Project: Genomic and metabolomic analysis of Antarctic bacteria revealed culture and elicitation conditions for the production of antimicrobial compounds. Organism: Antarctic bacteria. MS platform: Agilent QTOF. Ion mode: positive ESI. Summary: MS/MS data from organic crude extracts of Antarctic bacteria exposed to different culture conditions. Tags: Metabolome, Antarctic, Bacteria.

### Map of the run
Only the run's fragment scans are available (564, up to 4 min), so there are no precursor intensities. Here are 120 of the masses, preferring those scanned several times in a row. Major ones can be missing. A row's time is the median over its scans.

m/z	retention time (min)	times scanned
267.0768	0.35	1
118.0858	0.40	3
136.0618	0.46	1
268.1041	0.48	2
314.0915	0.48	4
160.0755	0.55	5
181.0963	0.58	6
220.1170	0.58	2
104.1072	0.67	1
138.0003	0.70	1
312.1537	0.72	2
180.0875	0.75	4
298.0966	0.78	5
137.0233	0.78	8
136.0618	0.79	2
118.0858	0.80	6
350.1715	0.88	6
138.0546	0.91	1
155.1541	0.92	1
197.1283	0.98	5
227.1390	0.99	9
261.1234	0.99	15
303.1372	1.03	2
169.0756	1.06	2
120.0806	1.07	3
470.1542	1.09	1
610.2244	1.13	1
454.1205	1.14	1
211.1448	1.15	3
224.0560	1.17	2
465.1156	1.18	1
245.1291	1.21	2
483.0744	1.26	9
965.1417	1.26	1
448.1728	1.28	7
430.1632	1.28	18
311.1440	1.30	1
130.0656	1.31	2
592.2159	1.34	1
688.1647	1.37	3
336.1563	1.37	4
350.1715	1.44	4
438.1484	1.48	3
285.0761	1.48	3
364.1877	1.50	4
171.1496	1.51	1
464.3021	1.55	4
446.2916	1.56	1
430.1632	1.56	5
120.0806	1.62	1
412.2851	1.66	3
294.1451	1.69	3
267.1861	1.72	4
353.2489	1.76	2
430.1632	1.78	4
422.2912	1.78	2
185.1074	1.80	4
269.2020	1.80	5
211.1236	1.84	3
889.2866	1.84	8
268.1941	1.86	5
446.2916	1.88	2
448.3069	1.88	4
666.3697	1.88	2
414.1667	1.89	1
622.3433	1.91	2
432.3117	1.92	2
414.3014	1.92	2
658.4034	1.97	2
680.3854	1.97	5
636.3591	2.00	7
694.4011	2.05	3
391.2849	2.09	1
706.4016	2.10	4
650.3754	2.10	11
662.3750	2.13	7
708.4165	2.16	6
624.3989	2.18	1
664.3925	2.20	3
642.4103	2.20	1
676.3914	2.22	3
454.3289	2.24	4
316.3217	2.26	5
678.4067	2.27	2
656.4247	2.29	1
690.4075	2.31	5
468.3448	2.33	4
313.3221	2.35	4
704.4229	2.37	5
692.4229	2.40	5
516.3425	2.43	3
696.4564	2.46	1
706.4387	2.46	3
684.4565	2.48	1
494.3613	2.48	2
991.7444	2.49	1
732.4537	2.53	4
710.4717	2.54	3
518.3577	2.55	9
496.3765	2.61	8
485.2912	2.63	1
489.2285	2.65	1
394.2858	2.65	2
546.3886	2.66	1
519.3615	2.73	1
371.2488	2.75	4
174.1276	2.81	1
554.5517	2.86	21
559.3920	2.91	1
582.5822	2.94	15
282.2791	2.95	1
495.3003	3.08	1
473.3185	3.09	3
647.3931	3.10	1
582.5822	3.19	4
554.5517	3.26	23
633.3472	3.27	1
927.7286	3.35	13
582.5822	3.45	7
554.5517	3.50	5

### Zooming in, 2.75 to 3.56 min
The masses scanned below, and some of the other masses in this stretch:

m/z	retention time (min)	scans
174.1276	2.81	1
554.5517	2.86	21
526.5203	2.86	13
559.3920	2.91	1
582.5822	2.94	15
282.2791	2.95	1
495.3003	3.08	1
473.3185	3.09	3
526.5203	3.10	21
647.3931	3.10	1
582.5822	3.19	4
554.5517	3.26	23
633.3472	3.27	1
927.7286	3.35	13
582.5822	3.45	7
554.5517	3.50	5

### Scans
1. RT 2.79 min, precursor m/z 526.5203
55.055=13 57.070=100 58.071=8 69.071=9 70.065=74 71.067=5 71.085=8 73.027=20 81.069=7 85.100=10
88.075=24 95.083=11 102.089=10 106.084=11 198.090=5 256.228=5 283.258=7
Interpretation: Ion formula C33H68NO3+; adduct and structure open. (p = 0.96).
Assigned peaks: 55.055 C4H7+; 57.070 C4H9+; 69.071 C5H9+; 71.085 C5H11+; 73.027 C3H5O2+; 81.069 C6H9+; 85.100 C6H13+; 256.228 C15H30NO2+

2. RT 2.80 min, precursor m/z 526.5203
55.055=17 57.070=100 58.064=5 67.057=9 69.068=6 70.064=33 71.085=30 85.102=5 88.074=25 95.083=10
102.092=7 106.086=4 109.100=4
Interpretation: Ion formula C33H68NO3+; adduct and structure open. (p = 0.96).
Assigned peaks: 55.055 C4H7+; 57.070 C4H9+; 71.085 C5H11+; 85.102 C6H13+; 109.100 C8H13+

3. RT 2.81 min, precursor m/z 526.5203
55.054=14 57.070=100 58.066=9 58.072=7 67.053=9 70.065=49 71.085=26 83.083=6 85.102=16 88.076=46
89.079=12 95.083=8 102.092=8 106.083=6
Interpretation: Ion formula C33H68NO3+; adduct and structure open. (p = 0.96).
Assigned peaks: 55.054 C4H7+; 57.070 C4H9+; 67.053 C5H7+; 71.085 C5H11+; 85.102 C6H13+

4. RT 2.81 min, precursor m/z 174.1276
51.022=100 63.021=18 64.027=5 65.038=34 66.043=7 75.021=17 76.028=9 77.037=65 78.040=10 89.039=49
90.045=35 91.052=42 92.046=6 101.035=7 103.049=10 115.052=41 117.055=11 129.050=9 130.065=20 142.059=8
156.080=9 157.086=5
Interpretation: Tentatively 2,2,4-Trimethyl-1,2-dihydroquinoline, CC1=CC(C)(C)Nc2ccccc21 (C12H15N, [M+H]+). (p = 0.55).
Assigned peaks: 51.022 C4H3+; 65.038 C5H5+; 77.037 C6H5+ (loss of C6H11N); 89.039 C7H5+ (loss of C5H11N); 91.052 C7H7+ (loss of C5H9N); 115.052 C9H7+ (loss of C3H9N); 130.065 C9H8N+ (loss of C3H8)
Ranked candidates for C12H15N [M+H]+: 0.55 2,2,4-Trimethyl-1,2-dihydroquinoline, CC1=CC(C)(C)Nc2ccccc21; 0.45 not listed

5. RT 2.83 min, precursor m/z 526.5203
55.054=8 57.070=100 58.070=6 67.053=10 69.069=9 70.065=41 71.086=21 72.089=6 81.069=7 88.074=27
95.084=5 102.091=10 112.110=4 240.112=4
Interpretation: Ion formula C33H68NO3+; adduct and structure open. (p = 0.96).
Assigned peaks: 55.054 C4H7+; 57.070 C4H9+; 67.053 C5H7+; 69.069 C5H9+; 71.086 C5H11+; 81.069 C6H9+; 95.084 C7H11+

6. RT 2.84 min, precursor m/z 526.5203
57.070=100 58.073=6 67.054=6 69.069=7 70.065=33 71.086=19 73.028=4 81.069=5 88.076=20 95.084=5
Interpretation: Ion formula C33H68NO3+; adduct and structure open. (p = 0.96).
Assigned peaks: 57.070 C4H9+; 67.054 C5H7+; 69.069 C5H9+; 71.086 C5H11+; 73.028 C3H5O2+; 81.069 C6H9+; 95.084 C7H11+

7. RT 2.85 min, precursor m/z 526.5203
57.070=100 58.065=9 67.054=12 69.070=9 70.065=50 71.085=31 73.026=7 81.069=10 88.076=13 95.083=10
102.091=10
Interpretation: Ion formula C33H68NO3+; adduct and structure open. (p = 0.96).
Assigned peaks: 57.070 C4H9+; 67.054 C5H7+; 69.070 C5H9+; 71.085 C5H11+; 81.069 C6H9+

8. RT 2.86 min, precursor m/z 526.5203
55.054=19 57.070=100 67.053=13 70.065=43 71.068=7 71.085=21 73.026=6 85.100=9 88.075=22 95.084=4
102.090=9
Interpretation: Ion formula C33H68NO3+; adduct and structure open. (p = 0.96).
Assigned peaks: 55.054 C4H7+; 57.070 C4H9+; 67.053 C5H7+; 71.085 C5H11+; 85.100 C6H13+; 95.084 C7H11+

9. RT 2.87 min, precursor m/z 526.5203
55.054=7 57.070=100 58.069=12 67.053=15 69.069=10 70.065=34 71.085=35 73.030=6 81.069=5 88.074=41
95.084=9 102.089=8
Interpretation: Ion formula C33H68NO3+; adduct and structure open. (p = 0.96).
Assigned peaks: 55.054 C4H7+; 57.070 C4H9+; 67.053 C5H7+; 69.069 C5H9+; 71.085 C5H11+; 73.030 C3H5O2+; 81.069 C6H9+; 95.084 C7H11+

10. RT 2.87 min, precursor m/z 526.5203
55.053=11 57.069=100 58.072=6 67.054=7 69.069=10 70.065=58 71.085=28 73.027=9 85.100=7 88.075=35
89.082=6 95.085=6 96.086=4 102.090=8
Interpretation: Ion formula C33H68NO3+; adduct and structure open. (p = 0.96).
Assigned peaks: 55.053 C4H7+; 57.069 C4H9+; 67.054 C5H7+; 69.069 C5H9+; 71.085 C5H11+; 73.027 C3H5O2+; 85.100 C6H13+; 95.085 C7H11+

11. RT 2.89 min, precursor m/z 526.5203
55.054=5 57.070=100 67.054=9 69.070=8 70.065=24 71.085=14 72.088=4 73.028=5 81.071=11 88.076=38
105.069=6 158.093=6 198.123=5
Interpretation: Ion formula C33H68NO3+; adduct and structure open. (p = 0.96).
Assigned peaks: 55.054 C4H7+; 57.070 C4H9+; 67.054 C5H7+; 69.070 C5H9+; 71.085 C5H11+; 73.028 C3H5O2+; 81.071 C6H9+; 105.069 C8H9+

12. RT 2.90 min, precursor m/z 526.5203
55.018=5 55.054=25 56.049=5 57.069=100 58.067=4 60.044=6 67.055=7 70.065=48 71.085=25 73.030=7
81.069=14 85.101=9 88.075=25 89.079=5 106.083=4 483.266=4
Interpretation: Ion formula C33H68NO3+; adduct and structure open. (p = 0.96).
Assigned peaks: 55.018 C3H3O+; 55.054 C4H7+; 57.069 C4H9+; 67.055 C5H7+; 71.085 C5H11+; 73.030 C3H5O2+; 81.069 C6H9+; 85.101 C6H13+

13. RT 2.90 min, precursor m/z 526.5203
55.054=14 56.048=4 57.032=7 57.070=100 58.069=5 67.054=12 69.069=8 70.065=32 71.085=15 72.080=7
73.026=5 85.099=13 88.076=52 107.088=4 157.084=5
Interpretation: Ion formula C33H68NO3+; adduct and structure open. (p = 0.96).
Assigned peaks: 55.054 C4H7+; 57.032 C3H5O+; 57.070 C4H9+; 67.054 C5H7+; 69.069 C5H9+; 71.085 C5H11+; 85.099 C6H13+

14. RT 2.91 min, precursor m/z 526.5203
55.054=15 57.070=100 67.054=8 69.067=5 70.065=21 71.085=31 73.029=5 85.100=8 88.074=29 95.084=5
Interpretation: Ion formula C33H68NO3+; adduct and structure open. (p = 0.96).
Assigned peaks: 55.054 C4H7+; 57.070 C4H9+; 67.054 C5H7+; 71.085 C5H11+; 73.029 C3H5O2+; 85.100 C6H13+; 95.084 C7H11+

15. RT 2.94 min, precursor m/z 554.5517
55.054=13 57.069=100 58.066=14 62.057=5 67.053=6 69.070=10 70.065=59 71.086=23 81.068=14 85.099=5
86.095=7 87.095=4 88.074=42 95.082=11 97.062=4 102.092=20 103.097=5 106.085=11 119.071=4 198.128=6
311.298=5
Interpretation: Best ion formula, uncertain: C35H72NO3+. (p = 0.88).
Assigned peaks: 55.054 C4H7+; 57.069 C4H9+; 67.053 C5H7+; 69.070 C5H9+; 71.086 C5H11+; 81.068 C6H9+; 119.071 C5H11O3+

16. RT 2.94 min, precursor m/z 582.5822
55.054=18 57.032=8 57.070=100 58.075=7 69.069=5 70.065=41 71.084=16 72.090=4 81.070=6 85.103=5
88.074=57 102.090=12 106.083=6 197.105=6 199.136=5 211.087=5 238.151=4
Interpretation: Ranked ion formulas (unconfirmed): C37H76NO3+, score 0.69. If right, neutral C37H75NO3, [M+H]+. Under C37H76NO3+: peaks explained: 102.090 C5H12NO+, 88.074 C4H10NO+, 81.070 C6H9+, 71.084 C5H11+, 70.065 C4H8N+, 69.069 C5H9+, 57.070 C4H9+, 57.032 C3H5O+, 55.054 C4H7+. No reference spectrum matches.

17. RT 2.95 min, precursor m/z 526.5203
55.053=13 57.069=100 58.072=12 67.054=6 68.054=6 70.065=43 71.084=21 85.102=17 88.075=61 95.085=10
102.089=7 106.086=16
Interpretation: Ion formula C33H68NO3+; adduct and structure open. (p = 0.96).
Assigned peaks: 55.053 C4H7+; 57.069 C4H9+; 67.054 C5H7+; 71.084 C5H11+; 85.102 C6H13+; 95.085 C7H11+

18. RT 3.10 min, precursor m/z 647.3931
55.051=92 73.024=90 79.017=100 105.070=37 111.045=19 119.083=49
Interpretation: By mass alone: 111.045 C6H7O2+, 105.070 C8H9+. No formula scored well. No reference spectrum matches.

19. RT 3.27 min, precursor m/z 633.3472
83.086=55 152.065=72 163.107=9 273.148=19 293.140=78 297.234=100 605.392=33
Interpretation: Likely formula C40H51O3P ([M+Na]+, ion C40H51NaO3P+). (p = 0.90). Class: Benzene and substituted derivatives. This ion alone may not settle the call.
Assigned peaks: 83.086 C6H11+

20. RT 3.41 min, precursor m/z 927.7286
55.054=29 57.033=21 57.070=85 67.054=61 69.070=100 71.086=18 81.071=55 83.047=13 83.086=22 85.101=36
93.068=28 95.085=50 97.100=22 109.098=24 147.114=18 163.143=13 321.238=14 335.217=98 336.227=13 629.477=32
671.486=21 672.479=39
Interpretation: Best ion formula, uncertain: C55H100NaO9+.
Assigned peaks: 55.054 C4H7+; 57.033 C3H5O+; 57.070 C4H9+; 67.054 C5H7+; 69.070 C5H9+; 71.086 C5H11+; 81.071 C6H9+; 83.047 C3H8NaO+; 83.086 C6H11+; 85.101 C6H13+; 95.085 C7H11+; 97.100 C7H13+; 321.238 C18H34NaO3+; 335.217 C18H32NaO4+; 671.486 C39H68NaO7+

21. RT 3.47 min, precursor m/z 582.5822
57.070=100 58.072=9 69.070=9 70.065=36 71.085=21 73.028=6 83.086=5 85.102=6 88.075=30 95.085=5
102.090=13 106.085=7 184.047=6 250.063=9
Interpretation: Ranked ion formulas (unconfirmed): C37H76NO3+, score 0.72. If right, neutral C37H75NO3, [M+H]+. Under C37H76NO3+: assigned product ions: 106.085 C4H12NO2+, 102.090 C5H12NO+, 95.085 C7H11+, 88.075 C4H10NO+, 85.102 C6H13+, 83.086 C6H11+, 73.028 C3H5O2+, 71.085 C5H11+, 70.065 C4H8N+, 69.070 C5H9+, 57.070 C4H9+. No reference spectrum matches.

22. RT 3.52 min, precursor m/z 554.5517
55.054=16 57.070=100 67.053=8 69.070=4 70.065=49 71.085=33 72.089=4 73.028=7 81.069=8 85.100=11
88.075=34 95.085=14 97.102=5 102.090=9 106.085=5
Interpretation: Best ion formula, uncertain: C35H72NO3+. (p = 0.88).
Assigned peaks: 55.054 C4H7+; 57.070 C4H9+; 67.053 C5H7+; 69.070 C5H9+; 71.085 C5H11+; 73.028 C3H5O2+; 81.069 C6H9+; 85.100 C6H13+; 95.085 C7H11+; 97.102 C7H13+

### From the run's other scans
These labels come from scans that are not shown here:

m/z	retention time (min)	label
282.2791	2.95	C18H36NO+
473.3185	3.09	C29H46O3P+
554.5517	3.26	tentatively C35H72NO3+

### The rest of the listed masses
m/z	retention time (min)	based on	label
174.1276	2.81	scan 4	tentatively 2,2,4-Trimethyl-1,2-dihydroquinoline, C12H15N [M+H]+, usually a lab contaminant
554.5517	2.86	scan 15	tentatively C35H72NO3+
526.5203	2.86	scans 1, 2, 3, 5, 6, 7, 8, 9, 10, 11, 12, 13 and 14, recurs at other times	C33H68NO3+ (perhaps background, or a peak's tail)
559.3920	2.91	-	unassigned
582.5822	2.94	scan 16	unassigned
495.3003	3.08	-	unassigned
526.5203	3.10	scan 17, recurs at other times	C33H68NO3+ (perhaps background, or a peak's tail)
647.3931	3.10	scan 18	unassigned
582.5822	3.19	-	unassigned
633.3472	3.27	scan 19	probably C40H51O3P [M+Na]+
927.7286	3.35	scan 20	tentatively C55H100NaO9+
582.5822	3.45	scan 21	unassigned
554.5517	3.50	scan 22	tentatively C35H72NO3+